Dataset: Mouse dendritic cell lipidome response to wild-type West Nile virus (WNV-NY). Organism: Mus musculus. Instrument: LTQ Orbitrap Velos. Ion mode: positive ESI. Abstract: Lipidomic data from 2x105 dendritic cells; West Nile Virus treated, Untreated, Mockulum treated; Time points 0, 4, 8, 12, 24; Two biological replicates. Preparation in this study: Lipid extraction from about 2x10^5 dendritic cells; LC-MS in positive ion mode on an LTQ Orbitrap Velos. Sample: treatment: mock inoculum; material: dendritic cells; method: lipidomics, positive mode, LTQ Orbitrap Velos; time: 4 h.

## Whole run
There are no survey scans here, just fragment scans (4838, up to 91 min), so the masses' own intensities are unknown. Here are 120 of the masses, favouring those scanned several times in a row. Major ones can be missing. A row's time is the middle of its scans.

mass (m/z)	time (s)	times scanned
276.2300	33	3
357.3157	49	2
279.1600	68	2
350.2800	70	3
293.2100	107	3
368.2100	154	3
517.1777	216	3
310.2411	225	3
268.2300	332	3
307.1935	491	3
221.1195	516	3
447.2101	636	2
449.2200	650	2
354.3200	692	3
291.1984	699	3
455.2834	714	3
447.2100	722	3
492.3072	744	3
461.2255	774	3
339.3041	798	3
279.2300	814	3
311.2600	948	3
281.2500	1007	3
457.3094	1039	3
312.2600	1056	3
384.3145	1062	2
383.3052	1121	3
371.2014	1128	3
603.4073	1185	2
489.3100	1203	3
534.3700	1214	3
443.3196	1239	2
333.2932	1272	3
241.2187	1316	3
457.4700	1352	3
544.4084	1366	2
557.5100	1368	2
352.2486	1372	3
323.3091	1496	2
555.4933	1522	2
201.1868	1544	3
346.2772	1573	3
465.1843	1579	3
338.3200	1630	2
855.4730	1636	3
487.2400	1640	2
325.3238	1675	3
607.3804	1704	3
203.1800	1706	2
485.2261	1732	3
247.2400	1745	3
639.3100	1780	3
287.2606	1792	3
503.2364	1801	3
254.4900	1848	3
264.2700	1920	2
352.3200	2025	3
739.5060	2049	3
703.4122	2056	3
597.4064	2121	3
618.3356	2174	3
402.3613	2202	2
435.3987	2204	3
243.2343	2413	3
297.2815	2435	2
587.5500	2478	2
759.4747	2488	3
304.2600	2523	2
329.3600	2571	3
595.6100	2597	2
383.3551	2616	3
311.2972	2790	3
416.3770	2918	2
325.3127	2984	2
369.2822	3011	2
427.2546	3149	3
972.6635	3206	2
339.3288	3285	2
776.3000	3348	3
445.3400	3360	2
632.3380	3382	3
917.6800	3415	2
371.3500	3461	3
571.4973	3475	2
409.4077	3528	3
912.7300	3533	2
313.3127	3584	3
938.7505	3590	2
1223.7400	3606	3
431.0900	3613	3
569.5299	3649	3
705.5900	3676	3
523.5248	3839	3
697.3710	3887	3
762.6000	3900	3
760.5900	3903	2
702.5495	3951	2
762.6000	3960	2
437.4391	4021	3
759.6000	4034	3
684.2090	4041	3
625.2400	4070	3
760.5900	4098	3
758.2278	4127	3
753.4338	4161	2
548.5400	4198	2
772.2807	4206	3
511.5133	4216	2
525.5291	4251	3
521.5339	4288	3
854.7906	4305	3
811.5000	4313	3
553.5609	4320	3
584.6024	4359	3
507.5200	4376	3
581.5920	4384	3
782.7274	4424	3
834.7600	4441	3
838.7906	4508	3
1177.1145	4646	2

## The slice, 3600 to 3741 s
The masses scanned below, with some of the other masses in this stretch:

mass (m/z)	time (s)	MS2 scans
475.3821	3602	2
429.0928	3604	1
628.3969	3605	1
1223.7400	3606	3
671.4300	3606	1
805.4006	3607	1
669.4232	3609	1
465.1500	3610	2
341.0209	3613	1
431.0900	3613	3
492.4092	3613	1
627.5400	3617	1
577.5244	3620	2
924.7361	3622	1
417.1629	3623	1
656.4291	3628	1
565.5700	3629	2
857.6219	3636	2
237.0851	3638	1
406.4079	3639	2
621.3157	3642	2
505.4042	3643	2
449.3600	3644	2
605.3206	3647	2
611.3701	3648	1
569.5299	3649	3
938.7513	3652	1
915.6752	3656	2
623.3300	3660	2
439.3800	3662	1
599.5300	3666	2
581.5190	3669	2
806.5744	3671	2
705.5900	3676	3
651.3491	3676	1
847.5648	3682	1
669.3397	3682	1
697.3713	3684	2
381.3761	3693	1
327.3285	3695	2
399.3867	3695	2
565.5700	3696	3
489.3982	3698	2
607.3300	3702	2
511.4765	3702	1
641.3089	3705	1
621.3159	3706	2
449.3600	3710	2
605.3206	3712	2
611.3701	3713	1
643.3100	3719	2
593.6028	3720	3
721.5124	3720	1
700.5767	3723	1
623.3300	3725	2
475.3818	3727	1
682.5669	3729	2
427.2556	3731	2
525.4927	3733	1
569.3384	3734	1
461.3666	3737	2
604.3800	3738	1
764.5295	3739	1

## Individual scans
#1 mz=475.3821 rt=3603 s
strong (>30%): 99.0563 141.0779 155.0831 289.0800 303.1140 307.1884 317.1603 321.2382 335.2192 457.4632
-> Ion formula C30H51O4+; adduct and structure open. A better scan would help confirm this. Much of the strong signal is not assigned to this ion.

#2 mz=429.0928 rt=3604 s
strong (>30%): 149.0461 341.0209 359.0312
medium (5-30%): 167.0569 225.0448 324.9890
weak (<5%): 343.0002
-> Reads as siloxane background ion. Estimated probability 0.95.

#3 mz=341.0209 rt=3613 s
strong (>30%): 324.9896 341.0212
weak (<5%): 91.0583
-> Tentative formulas, best first: C14H14ClN2O2S2+ 0.49. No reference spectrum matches.

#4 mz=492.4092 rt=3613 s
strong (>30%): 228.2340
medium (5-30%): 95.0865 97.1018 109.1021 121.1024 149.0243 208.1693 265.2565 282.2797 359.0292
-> Ion formula probably C30H54NO4+. This ion alone may not settle the call. Estimated probability 0.63.
Assigned peaks:
  228.2340 C14H30NO+
  149.0243 C8H5O3+
  121.1024 C9H13+
  109.1021 C8H13+
  97.1018 C7H13+
  95.0865 C7H11+

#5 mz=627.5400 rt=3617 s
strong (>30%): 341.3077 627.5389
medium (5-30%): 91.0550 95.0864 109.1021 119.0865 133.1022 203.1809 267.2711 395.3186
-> Ion formula probably C41H71O4+.
Assigned peaks:
  627.5389 precursor
  395.3186 C24H43O4+
  341.3077 C21H41O3+
  267.2711 C18H35O+
  203.1809 C15H23+
  133.1022 C10H13+
  119.0865 C9H11+
  109.1021 C8H13+
  95.0864 C7H11+
  91.0550 C7H7+

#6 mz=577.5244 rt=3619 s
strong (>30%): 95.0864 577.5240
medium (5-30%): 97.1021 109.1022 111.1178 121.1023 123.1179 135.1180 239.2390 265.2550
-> Ion formula C37H69O4+; adduct and structure open. Estimated probability 1.00.
Assigned peaks:
  577.5240 precursor
  265.2550 C18H33O+
  239.2390 C16H31O+
  135.1180 C10H15+
  123.1179 C9H15+
  121.1023 C9H13+
  111.1178 C8H15+
  109.1022 C8H13+
  97.1021 C7H13+
  95.0864 C7H11+

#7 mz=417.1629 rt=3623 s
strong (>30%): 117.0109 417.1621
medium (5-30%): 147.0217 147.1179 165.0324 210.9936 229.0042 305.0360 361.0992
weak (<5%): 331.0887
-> Tentatively CC(C)(C)c1ccc(OP2OCC3(COP(O)OC3)CO2)c(C(C)(C)C)c1 or a related isomer (C19H30O6P2, [M+H]+). Estimated probability 0.52.
Assigned peaks:
  417.1621 precursor
  361.0992 C15H23O6P2+ loss of C4H8
  331.0887 C14H21O5P2+ loss of C5H10O
  305.0360 C11H15O6P2+
  229.0042 C5H11O6P2+
  210.9936 C5H9O5P2+
  147.1179 C11H15+
  147.0217 C5H8O3P+
Chance of each structure for C19H30O6P2 [M+H]+:
  CC(C)(C)c1ccc(OP2OCC3(COP(O)OC3)CO2)c(C(C)(C)C)c1 (35%)
  CC(C)(C)c1cccc(C(C)(C)C)c1OP1OCC2(COP(O)OC2)CO1 (in silico) (3%)
  not listed (62%)

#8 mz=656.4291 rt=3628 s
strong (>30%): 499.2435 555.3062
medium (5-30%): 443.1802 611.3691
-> Neutral losses: C2H7N to 611.3691. Tentative formulas, best first: C31H62NO13+ 0.29. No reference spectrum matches.

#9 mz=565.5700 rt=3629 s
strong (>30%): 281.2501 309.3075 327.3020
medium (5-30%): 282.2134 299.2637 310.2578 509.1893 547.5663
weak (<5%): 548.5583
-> Ion formula C36H73N2O2+; adduct and structure open. A better scan would help confirm this.

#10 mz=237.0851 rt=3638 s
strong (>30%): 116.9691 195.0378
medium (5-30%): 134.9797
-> Reads as calcium adduct ion (CaC8H21O3S+). Estimated probability 0.93.

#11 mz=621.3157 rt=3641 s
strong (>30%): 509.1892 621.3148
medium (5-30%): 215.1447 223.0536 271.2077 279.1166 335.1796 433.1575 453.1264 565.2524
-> Likely formula C33H50O7P2 ([M+H]+, ion C33H51O7P2+). Estimated probability 0.96.
Assigned peaks:
  621.3148 precursor
  565.2524 C29H43O7P2+ loss of C4H8
  509.1892 C25H35O7P2+
  453.1264 C21H27O7P2+
  433.1575 C19H31O7P2+
  335.1796 C19H28O3P+
  279.1166 C15H20O3P+
  271.2077 C19H27O+
  223.0536 C11H12O3P+
  215.1447 C15H19O+

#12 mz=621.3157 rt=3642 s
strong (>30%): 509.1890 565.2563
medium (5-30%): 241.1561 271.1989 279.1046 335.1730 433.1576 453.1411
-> Ion formula C33H51O7P2+; adduct and structure open. A better scan would help confirm this. Much of the strong signal is not assigned to this ion.

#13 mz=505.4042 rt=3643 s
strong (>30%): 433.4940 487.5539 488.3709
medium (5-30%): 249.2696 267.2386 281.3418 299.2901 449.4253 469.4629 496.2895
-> Ion formula probably C30H53N2O4+. A better scan would help confirm this.

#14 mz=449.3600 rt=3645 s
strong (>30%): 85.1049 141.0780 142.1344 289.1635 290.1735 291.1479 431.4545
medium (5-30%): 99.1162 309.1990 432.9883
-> Fragments with one fitting formula: 142.1344 C7H16N3+, 141.0780 C5H9N4O+. No confident formula. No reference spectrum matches.

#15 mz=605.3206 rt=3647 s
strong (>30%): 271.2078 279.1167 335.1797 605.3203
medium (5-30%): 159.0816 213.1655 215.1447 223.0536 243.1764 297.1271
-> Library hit: Bis (2,4-di-tert-butylphenyl) pentaerythritol diphosphite; C33H50O6P2; [M+H]+; CC(C)(C)c1ccc(OP2OCC3(CO2)COP(Oc2ccc(C(C)(C)C)cc2C(C)(C)C)OC3)c(C(C)(C)C)c1.
Assigned peaks:
  605.3203 precursor
  335.1797 C19H28O3P+
  279.1167 C15H20O3P+
  271.2078 C19H27O+
  243.1764 C17H23O+
  223.0536 C11H12O3P+
  215.1447 C15H19O+
  213.1655 C16H21+
  159.0816 C11H11O+

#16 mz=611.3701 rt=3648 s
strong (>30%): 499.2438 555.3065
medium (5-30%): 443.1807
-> Ion formula probably C40H52O3P+. Estimated probability 0.66.
Assigned peaks:
  555.3065 C36H44O3P+ loss of C4H8
  499.2438 C32H36O3P+
  443.1807 C28H28O3P+
Chance of each structure for C40H51O3P [M+H]+:
  CC(C)(C)c1ccc(OP(Oc2ccc(-c3ccccc3)cc2)Oc2ccc(C(C)(C)C)cc2C(C)(C)C)c(C(C)(C)C)c1 (in silico) (10%)
  not listed (90%)

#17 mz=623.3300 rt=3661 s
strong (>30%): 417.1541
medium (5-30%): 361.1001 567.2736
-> Formula only (level 4): C35H39FN8O2, [M+H]+.
Assigned peaks:
  417.1541 C27H18FN4+
  361.1001 C24H13N2O2+

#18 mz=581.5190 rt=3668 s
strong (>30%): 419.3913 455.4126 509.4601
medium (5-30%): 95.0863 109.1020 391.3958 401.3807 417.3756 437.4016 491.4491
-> Ion formula probably C36H69O5+. Estimated probability 0.65.
Assigned peaks:
  509.4601 C32H61O4+ loss of C4H8O
  491.4491 C32H59O3+ loss of C4H10O2
  455.4126 C28H55O4+
  437.4016 C28H53O3+
  419.3913 C28H51O2+
  391.3958 C27H51O+
  109.1020 C8H13+
  95.0863 C7H11+

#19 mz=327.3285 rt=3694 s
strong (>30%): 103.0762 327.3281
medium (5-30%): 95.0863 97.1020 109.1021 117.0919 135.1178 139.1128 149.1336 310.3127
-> Ion formula C21H43O2+; adduct and structure open. Estimated probability 1.00. Class: Fatty Acyls.
Assigned peaks:
  327.3281 precursor
  149.1336 C11H17+
  139.1128 C9H15O+
  135.1178 C10H15+
  117.0919 C6H13O2+
  109.1021 C8H13+
  103.0762 C5H11O2+
  97.1020 C7H13+
  95.0863 C7H11+

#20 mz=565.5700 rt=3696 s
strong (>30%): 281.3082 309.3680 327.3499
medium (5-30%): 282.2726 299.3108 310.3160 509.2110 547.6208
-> Ion formula C36H73N2O2+; adduct and structure open. A better scan would help confirm this. Much of the strong signal is not assigned to this ion.

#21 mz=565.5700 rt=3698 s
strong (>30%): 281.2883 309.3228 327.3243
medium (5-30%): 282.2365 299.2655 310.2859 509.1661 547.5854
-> Ion formula C36H73N2O2+; adduct and structure open. A better scan would help confirm this. Much of the strong signal is not assigned to this ion.

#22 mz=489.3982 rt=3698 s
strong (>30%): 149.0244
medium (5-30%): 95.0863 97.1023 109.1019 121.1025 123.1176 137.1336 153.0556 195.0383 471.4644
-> Ion formula C31H53O4+; adduct and structure open. Estimated probability 0.94.
Assigned peaks:
  153.0556 C8H9O3+
  149.0244 C8H5O3+
  137.1336 C10H17+
  123.1176 C9H15+
  121.1025 C9H13+
  109.1019 C8H13+
  97.1023 C7H13+
  95.0863 C7H11+

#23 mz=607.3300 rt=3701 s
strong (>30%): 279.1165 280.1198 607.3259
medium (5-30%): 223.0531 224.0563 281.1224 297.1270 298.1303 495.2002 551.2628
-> No confident formula. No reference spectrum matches.

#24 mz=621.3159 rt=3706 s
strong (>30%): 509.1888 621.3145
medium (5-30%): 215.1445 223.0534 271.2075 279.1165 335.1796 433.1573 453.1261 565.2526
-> Likely formula C33H50O7P2 ([M+H]+, ion C33H51O7P2+). Estimated probability 0.96.
Assigned peaks:
  621.3145 precursor
  565.2526 C29H43O7P2+ loss of C4H8
  509.1888 C25H35O7P2+
  453.1261 C21H27O7P2+
  433.1573 C19H31O7P2+
  335.1796 C19H28O3P+
  279.1165 C15H20O3P+
  271.2075 C19H27O+
  223.0534 C11H12O3P+
  215.1445 C15H19O+

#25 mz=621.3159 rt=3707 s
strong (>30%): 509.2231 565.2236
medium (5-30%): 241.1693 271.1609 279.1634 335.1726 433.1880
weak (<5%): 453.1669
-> Ion formula C33H51O7P2+; adduct and structure open. A better scan would help confirm this.

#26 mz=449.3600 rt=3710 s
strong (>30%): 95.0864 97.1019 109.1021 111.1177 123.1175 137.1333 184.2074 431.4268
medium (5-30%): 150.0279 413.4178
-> Fragments with one fitting formula: 137.1333 C10H17+, 123.1175 C9H15+, 111.1177 C8H15+, 109.1021 C8H13+, 97.1019 C7H13+, 95.0864 C7H11+. Tentative formulas, best first: C27H49N2OS+ 0.08. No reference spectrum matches.

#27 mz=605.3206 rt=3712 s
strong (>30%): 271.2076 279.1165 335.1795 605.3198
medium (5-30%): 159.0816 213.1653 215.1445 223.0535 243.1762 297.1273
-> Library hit: Bis (2,4-di-tert-butylphenyl) pentaerythritol diphosphite; C33H50O6P2; [M+H]+; C(C)(C)(C)c1cc(C(C)(C)C)ccc1OP1OCC2(COP(Oc3ccc(C(C)(C)C)cc3C(C)(C)C)OC2)CO1.
Assigned peaks:
  605.3198 precursor
  335.1795 C19H28O3P+
  279.1165 C15H20O3P+
  271.2076 C19H27O+
  243.1762 C17H23O+
  223.0535 C11H12O3P+
  215.1445 C15H19O+
  213.1653 C16H21+
  159.0816 C11H11O+

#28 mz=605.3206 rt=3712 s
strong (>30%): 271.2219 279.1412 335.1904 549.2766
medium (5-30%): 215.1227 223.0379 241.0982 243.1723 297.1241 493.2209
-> Ion formula C33H51O6P2+; adduct and structure open. A better scan would help confirm this.

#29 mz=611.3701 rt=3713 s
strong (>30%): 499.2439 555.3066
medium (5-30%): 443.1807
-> Ion formula probably C40H52O3P+. Estimated probability 0.66.
Assigned peaks:
  555.3066 C36H44O3P+ loss of C4H8
  499.2439 C32H36O3P+
  443.1807 C28H28O3P+
Chance of each structure for C40H51O3P [M+H]+:
  CC(C)(C)c1ccc(OP(Oc2ccc(-c3ccccc3)cc2)Oc2ccc(C(C)(C)C)cc2C(C)(C)C)c(C(C)(C)C)c1 (in silico) (10%)
  not listed (90%)

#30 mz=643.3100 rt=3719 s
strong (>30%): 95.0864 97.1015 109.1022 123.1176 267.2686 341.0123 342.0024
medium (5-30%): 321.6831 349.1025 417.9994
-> Fragments with one fitting formula: 123.1176 C9H15+, 109.1022 C8H13+, 97.1015 C7H13+, 95.0864 C7H11+. No confident formula. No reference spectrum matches.

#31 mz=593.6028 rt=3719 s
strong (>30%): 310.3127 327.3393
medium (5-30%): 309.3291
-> Likely CCCCCCCCCCCCCCCCCC(=O)NCCNC(=O)CCCCCCCCCCCCCCCCC or a close isomer (C38H76N2O2, [M+H]+). Estimated probability 0.75.
Assigned peaks:
  327.3393 C20H43N2O+
  310.3127 C20H40NO+
  309.3291 C20H41N2+

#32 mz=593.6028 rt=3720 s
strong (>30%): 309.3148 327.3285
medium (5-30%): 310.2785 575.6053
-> Ion formula C38H77N2O2+; adduct and structure open. A better scan would help confirm this.

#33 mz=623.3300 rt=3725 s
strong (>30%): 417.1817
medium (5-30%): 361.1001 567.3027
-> Best formula C35H39FN8O2 as [M+H]+; not identified further.
Assigned peaks:
  417.1817 C21H21N8O2+
  361.1001 C24H13N2O2+

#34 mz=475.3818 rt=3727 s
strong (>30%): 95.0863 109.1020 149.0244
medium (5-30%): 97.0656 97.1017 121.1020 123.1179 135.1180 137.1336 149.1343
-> Likely formula C30H50O4 ([M+H]+, ion C30H51O4+). Estimated probability 0.71.
Assigned peaks:
  149.1343 C11H17+
  149.0244 C8H5O3+
  137.1336 C10H17+
  135.1180 C10H15+
  123.1179 C9H15+
  121.1020 C9H13+
  109.1020 C8H13+
  97.1017 C7H13+
  97.0656 C6H9O+
  95.0863 C7H11+

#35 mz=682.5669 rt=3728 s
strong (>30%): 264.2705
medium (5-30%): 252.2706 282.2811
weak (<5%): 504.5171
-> Probably HexCer 34:1;O2, C40H77NO8, as [M+H-H2O]+. Estimated probability 0.81.
Assigned peaks:
  504.5171 C34H66NO+
  282.2811 C18H36NO+
  264.2705 C18H34N+
  252.2706 C17H34N+

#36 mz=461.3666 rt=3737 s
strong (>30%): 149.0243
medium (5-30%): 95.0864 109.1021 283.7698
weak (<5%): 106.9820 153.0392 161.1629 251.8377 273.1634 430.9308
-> Tentative formulas, best first: C29H49O4+ 0.53. The first would be C29H48O4 as [M+H]+. Assuming C29H49O4+: fragments: 149.0243 C8H5O3+, 109.1021 C8H13+, 95.0864 C7H11+. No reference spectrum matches.

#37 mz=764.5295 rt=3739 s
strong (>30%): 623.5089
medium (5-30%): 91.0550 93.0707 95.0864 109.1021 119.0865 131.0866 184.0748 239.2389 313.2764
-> Ion formula C43H75NO8P+; adduct and structure open. Estimated probability 1.00.
Assigned peaks:
  623.5089 C41H67O4+
  313.2764 C19H37O3+
  239.2389 C16H31O+
  184.0748 C5H15NO4P+
  131.0866 C10H11+
  119.0865 C9H11+
  109.1021 C8H13+
  95.0864 C7H11+
  93.0707 C7H9+
  91.0550 C7H7+

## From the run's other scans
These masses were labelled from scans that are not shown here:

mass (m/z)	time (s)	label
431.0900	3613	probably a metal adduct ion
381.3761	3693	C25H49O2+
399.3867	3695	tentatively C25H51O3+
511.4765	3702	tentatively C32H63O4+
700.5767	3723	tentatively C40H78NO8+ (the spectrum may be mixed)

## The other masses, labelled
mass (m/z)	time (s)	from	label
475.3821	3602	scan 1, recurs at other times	probably C30H51O4+ (the spectrum may be mixed) (perhaps background, or a peak's tail)
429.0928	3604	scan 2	probably a siloxane background ion
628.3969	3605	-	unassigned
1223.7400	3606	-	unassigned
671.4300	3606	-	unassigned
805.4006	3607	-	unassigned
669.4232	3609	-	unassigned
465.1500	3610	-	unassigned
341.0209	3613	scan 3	unassigned
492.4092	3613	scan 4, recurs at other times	tentatively C30H54NO4+ (perhaps background, or a peak's tail)
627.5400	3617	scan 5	tentatively C41H71O4+
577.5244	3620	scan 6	C37H69O4+
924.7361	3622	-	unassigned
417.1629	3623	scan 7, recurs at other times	tentatively CC(C)(C)c1ccc(OP2OCC3(COP(O)OC3)CO2)c(C(C)(C)C)c1 or an isomer, C19H30O6P2 [M+H]+, usually a lab contaminant (perhaps background, or a peak's tail)
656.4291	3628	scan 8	unassigned
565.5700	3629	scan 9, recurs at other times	probably C36H73N2O2+ (perhaps background, or a peak's tail)
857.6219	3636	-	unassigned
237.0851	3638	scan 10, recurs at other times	probably a calcium adduct ion (perhaps background, or a peak's tail)
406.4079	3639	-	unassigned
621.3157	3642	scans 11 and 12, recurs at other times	probably C33H50O7P2 [M+H]+ (perhaps background, or a peak's tail)
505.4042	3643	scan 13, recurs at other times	tentatively C30H53N2O4+ (perhaps background, or a peak's tail)
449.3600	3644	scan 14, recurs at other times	unassigned (perhaps background, or a peak's tail)
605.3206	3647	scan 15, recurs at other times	putatively Bis (2,4-di-tert-butylphenyl) pentaerythritol diphosphite, C33H50O6P2 [M+H]+, usually a lab contaminant (perhaps background, or a peak's tail)
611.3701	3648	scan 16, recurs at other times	tentatively C40H52O3P+ (perhaps background, or a peak's tail)
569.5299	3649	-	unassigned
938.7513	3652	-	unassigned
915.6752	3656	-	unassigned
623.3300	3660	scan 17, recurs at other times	probably C35H39FN8O2 [M+H]+ (perhaps background, or a peak's tail)
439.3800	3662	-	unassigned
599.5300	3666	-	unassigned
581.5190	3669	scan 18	tentatively C36H69O5+
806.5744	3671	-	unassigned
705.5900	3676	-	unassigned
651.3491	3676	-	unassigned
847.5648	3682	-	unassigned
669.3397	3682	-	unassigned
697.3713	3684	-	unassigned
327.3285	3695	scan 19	C21H43O2+
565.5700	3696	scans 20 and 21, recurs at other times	probably C36H73N2O2+ (the spectrum may be mixed) (perhaps background, or a peak's tail)
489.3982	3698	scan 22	C31H53O4+
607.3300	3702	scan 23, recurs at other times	unassigned (perhaps background, or a peak's tail)
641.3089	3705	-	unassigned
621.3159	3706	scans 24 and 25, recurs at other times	probably C33H50O7P2 [M+H]+ (perhaps background, or a peak's tail)
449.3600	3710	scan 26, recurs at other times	unassigned (perhaps background, or a peak's tail)
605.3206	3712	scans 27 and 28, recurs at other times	putatively Bis (2,4-di-tert-butylphenyl) pentaerythritol diphosphite, C33H50O6P2 [M+H]+, usually a lab contaminant (perhaps background, or a peak's tail)
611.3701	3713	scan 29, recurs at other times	tentatively C40H52O3P+ (perhaps background, or a peak's tail)
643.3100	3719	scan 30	unassigned
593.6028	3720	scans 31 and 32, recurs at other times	likely CCCCCCCCCCCCCCCCCC(=O)NCCNC(=O)CCCCCCCCCCCCCCCCC or an isomer, C38H76N2O2 [M+H]+, usually a lab contaminant (perhaps background, or a peak's tail)
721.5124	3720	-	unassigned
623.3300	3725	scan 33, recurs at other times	probably C35H39FN8O2 [M+H]+ (perhaps background, or a peak's tail)
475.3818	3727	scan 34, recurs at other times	probably C30H50O4 [M+H]+ (perhaps background, or a peak's tail)
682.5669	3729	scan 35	likely HexCer 34:1;O2, C40H77NO8 [M+H-H2O]+
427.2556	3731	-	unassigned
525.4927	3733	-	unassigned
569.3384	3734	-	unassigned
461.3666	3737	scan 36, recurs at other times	unassigned (perhaps background, or a peak's tail)
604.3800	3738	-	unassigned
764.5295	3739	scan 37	C43H75NO8P+